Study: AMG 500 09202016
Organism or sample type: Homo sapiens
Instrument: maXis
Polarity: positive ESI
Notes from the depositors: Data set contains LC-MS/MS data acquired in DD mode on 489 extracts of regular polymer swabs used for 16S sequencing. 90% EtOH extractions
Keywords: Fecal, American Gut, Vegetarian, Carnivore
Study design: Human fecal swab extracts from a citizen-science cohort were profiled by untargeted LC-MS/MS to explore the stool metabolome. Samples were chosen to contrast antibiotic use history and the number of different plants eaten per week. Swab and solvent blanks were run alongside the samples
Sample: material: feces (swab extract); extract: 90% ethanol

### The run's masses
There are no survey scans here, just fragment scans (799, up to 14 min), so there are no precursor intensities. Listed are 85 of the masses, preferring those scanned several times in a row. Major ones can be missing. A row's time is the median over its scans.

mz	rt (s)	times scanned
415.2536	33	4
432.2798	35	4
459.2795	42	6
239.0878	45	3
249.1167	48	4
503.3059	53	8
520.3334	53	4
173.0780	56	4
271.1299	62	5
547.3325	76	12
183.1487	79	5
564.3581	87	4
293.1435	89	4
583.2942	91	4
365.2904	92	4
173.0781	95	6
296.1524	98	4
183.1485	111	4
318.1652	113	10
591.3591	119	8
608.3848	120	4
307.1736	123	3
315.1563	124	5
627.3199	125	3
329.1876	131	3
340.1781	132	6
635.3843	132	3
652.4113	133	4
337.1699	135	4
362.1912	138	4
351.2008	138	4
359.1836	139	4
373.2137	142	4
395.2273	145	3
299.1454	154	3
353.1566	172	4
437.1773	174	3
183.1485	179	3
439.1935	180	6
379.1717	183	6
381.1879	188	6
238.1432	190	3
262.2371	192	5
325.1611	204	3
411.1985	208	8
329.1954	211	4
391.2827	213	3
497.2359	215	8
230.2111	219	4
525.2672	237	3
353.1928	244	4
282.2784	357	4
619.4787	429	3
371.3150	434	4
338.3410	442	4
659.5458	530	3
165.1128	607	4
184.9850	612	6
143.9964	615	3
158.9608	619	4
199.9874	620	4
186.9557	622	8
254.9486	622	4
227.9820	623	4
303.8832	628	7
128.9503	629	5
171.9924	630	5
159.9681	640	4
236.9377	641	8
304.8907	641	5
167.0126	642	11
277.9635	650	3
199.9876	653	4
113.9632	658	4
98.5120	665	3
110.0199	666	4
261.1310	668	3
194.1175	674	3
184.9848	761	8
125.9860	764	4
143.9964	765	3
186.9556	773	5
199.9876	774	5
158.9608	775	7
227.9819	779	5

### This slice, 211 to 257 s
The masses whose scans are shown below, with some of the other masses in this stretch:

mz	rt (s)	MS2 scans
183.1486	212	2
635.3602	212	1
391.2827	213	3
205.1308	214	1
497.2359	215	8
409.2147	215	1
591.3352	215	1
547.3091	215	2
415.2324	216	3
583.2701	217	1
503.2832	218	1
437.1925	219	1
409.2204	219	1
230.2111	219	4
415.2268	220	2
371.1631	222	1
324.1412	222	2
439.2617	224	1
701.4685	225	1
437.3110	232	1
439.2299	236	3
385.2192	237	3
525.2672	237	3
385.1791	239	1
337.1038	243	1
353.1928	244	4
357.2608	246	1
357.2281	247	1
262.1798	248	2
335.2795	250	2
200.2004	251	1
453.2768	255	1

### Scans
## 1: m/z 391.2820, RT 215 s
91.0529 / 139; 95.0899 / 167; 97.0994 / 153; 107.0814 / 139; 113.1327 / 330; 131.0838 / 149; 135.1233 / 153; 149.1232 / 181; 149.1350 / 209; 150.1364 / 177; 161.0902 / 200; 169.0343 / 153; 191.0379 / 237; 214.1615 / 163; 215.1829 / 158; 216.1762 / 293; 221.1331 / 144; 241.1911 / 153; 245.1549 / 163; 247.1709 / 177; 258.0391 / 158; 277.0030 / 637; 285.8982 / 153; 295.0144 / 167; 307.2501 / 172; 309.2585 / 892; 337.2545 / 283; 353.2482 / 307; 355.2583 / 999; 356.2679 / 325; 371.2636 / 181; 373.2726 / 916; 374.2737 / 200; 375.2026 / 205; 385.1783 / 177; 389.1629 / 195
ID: Ion formula C24H39O4+; adduct and structure open. This scan alone may not settle the call. Some main peaks are unassigned, so the spectrum may be mixed.

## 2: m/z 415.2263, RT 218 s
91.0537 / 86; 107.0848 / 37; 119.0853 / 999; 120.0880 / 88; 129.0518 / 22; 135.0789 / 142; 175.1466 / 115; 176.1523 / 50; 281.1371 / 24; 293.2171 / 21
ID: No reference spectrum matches. No formula scored well.

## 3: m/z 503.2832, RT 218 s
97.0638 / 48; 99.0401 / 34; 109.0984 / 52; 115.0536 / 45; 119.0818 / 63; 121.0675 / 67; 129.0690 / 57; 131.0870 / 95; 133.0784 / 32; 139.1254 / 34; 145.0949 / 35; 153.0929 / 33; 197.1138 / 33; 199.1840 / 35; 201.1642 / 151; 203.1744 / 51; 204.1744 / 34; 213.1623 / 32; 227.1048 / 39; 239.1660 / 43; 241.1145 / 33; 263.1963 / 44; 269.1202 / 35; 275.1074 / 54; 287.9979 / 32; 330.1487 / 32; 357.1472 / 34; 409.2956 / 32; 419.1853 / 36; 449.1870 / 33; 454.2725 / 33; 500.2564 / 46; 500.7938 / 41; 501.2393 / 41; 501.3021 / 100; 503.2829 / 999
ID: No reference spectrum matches. No formula scored well.

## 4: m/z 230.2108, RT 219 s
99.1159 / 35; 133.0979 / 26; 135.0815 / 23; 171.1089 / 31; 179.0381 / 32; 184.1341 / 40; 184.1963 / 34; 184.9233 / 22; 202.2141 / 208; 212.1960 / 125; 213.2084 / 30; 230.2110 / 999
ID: Tentative composition C13H28NO2+.

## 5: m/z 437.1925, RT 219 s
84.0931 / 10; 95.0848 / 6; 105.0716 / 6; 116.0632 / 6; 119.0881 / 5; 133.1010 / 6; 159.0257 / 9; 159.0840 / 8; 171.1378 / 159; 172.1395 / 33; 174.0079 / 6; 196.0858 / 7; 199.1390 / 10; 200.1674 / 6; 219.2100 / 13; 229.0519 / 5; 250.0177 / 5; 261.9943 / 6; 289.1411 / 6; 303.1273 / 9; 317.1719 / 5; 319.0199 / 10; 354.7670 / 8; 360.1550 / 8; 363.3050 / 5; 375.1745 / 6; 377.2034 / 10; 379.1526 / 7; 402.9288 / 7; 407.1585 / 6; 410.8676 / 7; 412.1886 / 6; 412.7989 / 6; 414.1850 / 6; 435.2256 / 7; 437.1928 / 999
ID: Tentative composition C24H30NaO6+. Confidence 0.66.
Fragment ions: 133.1010: C10H13+ | 159.0257: C4H8NaO5+ | 171.1378: C10H19O2+ | 219.2100: C16H27+ | 437.1928: C24H30NaO6+ (precursor)
Chance of each structure for C24H30O6 [M+Na]+: Eplerenone, COC(=O)C1CC2=CC(=O)CCC2(C)C23OC2CC2(C)C(CCC24CCC(=O)O4)C13 0.26 | Estriol triacetate, CC(=O)Oc1ccc2c(c1)CCC1C2CCC2(C)C1CC(OC(C)=O)C2OC(C)=O 0.05 | Estra-1,3,5(10)-triene-3,6beta,17beta-triol triacetate, CC(=O)Oc1ccc2c(c1)C(OC(C)=O)CC1C2CCC2(C)C(OC(C)=O)CCC12 0.05 | something else 0.64

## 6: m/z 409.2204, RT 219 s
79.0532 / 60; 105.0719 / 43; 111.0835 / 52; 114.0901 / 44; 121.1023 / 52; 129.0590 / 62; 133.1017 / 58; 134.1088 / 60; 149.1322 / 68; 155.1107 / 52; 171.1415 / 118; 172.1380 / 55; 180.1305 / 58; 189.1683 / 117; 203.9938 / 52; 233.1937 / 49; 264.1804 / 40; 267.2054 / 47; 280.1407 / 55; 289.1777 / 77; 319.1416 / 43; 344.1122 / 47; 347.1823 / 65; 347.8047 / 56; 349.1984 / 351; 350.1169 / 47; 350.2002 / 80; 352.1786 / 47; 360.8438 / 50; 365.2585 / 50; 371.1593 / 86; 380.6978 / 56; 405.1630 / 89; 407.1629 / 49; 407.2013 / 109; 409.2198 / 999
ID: Tentative composition C20H34NaO7+. This scan alone may not settle the call.

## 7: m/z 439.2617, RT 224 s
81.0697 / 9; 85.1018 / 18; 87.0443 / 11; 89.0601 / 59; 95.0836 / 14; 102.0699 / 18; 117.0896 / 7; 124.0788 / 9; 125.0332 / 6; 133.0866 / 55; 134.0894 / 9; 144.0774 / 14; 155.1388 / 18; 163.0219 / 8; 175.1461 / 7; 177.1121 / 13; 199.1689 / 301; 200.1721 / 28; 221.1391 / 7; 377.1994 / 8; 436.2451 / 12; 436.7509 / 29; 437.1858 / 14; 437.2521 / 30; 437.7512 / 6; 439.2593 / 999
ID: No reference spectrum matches. No formula scored well.

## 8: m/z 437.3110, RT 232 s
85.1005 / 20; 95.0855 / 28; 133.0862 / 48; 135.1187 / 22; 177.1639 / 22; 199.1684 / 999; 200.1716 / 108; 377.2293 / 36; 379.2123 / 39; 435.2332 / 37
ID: [M+H]+ of C22H44O8; best candidate, uncertain: CCCCCCCCCC(=O)OCCOCCOCCOCCOCCOCCO. Confidence 0.56. Class: Fatty Acyls.
Fragment ions: 133.0862: C6H13O3+ | 199.1684: C12H23O2+
Chance of each structure for C22H44O8 [M+H]+: CCCCCCCCCC(=O)OCCOCCOCCOCCOCCOCCO 0.56 | something else 0.44

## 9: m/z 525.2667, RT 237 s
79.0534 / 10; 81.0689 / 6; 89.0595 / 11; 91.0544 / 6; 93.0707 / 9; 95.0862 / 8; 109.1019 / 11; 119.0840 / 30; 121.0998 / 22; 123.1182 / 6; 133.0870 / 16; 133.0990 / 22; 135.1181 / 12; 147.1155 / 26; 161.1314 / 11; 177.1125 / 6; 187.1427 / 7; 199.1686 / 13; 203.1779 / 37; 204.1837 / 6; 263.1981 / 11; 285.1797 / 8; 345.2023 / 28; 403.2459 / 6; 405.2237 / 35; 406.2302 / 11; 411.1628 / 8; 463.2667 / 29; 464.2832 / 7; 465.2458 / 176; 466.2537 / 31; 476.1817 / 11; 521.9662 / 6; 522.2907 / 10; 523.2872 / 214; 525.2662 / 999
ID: Tentative composition C25H42NaO10+. This scan alone may not settle the call. Confidence 0.73.
Fragment ions: 79.0534: C6H7+ | 89.0595: C4H9O2+ | 93.0707: C7H9+ | 109.1019: C8H13+ | 161.1314: C12H17+ | 199.1686: C12H23O2+ | 263.1981: C15H28NaO2+ | 345.2023: C19H30NaO4+ | 405.2237: C21H34NaO6+ | 463.2667: C24H40NaO7+ | 465.2458: C23H38NaO8+ | 525.2662: C25H42NaO10+ (precursor)

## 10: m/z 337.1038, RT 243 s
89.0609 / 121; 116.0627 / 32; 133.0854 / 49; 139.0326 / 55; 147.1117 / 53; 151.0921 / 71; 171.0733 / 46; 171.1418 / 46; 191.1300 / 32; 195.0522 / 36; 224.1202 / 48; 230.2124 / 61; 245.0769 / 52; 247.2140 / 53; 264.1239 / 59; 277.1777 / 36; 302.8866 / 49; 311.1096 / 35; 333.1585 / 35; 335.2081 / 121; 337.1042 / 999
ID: Tentative composition C18H18NaO5+. This scan alone may not settle the call.

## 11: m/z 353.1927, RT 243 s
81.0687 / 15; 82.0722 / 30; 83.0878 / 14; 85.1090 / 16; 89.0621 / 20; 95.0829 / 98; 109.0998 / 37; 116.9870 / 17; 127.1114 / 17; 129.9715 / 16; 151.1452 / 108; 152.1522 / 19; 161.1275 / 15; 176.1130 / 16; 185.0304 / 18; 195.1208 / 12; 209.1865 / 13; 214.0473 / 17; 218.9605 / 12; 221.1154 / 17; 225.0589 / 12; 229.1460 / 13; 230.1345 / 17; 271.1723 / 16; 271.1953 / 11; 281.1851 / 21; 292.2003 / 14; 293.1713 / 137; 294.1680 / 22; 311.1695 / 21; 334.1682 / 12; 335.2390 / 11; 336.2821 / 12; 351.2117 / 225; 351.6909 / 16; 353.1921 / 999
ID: Tentative composition C17H30NaO6+. Confidence 0.55.
Fragment ions: 81.0687: C6H9+ | 127.1114: C8H15O+ | 209.1865: C12H26NaO+ | 221.1154: C11H18NaO3+ | 293.1713: C15H26NaO4+ | 353.1921: C17H30NaO6+ (precursor)

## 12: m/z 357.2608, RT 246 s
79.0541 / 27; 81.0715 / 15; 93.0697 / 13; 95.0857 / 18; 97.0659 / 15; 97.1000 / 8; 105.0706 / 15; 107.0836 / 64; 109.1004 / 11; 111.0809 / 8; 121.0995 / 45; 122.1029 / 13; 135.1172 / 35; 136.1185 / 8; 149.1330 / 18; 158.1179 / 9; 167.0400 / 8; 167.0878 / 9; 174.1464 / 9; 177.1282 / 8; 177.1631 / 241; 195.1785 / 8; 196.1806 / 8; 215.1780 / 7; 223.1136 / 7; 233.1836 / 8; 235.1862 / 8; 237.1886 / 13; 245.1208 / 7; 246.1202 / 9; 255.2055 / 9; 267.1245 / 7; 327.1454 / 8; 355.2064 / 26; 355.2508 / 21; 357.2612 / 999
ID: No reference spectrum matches. No formula scored well.

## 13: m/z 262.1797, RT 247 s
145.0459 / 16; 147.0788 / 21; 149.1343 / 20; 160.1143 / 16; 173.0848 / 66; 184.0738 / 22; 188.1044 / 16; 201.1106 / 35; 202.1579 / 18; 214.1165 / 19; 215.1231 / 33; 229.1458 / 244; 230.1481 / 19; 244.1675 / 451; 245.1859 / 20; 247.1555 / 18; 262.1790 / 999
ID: Ion formula C16H24NO2+; adduct and structure open. This scan alone may not settle the call.

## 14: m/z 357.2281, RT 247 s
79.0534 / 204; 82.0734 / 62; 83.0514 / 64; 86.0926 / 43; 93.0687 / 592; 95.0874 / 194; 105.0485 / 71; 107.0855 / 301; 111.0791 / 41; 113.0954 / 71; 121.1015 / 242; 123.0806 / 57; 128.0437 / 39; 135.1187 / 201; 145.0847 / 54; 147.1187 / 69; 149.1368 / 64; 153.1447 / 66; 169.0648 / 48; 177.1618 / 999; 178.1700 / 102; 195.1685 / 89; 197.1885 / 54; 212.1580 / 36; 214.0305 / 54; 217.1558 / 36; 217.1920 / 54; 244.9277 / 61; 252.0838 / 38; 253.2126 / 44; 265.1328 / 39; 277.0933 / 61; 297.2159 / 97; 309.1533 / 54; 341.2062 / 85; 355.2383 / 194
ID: Ion formula C19H33O6+; adduct and structure open.

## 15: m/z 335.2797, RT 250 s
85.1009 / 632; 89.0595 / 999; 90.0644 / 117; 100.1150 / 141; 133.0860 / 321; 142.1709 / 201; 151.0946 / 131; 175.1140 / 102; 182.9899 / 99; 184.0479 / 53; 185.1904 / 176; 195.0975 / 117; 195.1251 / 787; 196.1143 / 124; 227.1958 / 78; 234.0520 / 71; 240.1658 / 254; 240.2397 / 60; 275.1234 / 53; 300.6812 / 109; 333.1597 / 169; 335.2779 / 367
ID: [M+H]+ of C18H38O5; a weak lead is 2-[2-[2-(2-decoxyethoxy)ethoxy]ethoxy]ethanol, CCCCCCCCCCOCCOCCOCCOCCO or something close to it. Confidence 0.51. Class: Organooxygen compounds. This scan alone may not settle the call.
Fragment ions: 85.1009: C6H13+ | 185.1904: C12H25O+ | 335.2779: C18H39O5+ (precursor)

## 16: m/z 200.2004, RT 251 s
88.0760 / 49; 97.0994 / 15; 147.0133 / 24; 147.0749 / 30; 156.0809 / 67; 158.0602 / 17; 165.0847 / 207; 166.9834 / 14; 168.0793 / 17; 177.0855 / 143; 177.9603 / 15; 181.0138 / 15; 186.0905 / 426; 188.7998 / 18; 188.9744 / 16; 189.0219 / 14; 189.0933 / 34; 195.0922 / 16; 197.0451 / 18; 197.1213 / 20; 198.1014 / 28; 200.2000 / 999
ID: C12H26NO+; most likely C12H25NO as [M+H]+. No structure assigned.

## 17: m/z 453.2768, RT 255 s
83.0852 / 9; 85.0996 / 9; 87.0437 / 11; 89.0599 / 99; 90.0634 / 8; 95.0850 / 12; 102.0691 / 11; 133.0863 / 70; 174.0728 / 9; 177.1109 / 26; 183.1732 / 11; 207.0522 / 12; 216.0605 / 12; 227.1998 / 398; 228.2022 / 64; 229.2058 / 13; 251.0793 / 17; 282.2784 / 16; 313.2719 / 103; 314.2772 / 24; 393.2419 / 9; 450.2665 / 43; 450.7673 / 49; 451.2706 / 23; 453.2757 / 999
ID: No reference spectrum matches. No formula scored well.

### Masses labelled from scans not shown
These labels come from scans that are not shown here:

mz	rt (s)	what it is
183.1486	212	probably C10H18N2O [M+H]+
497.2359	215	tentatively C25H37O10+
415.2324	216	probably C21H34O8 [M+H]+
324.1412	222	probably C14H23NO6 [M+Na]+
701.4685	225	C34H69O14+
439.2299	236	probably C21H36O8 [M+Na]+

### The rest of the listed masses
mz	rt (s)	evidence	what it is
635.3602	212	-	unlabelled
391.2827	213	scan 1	probably C24H39O4+ (the spectrum may be mixed)
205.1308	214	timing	probably [M+Na]+ of the molecule that gives 183.1486 (C10H18N2O)
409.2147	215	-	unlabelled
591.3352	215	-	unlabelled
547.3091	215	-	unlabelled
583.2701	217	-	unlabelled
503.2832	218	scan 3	unlabelled
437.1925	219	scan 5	tentatively C24H30NaO6+
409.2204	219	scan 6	tentatively C20H34NaO7+
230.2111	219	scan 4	tentatively C13H28NO2+
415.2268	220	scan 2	unlabelled
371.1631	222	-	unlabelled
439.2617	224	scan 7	unlabelled
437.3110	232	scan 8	tentatively CCCCCCCCCC(=O)OCCOCCOCCOCCOCCOCCO, C22H44O8 [M+H]+, usually a lab contaminant
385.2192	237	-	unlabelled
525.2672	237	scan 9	tentatively C25H42NaO10+
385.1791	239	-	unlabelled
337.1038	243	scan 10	tentatively C18H18NaO5+
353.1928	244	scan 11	tentatively C17H30NaO6+
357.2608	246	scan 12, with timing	probably [M+Na]+ of the molecule that gives 335.2795 (C18H38O5), usually a lab contaminant
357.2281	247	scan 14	probably C19H33O6+
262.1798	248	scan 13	probably C16H24NO2+
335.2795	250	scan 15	tentatively 2-[2-[2-(2-decoxyethoxy)ethoxy]ethoxy]ethanol or an isomer, C18H38O5 [M+H]+, usually a lab contaminant
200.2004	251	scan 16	probably C12H25NO [M+H]+
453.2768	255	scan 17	unlabelled

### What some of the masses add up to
- At 212 s, 2 masses probably come from one molecule, C10H18N2O: 183.1486 [M+H]+ and 205.1308 [M+Na]+.
- At 250 s, 2 masses probably come from one molecule, tentatively 2-[2-[2-(2-decoxyethoxy)ethoxy]ethoxy]ethanol or an isomer (C18H38O5), usually a lab contaminant: 335.2795 [M+H]+ and 357.2608 [M+Na]+.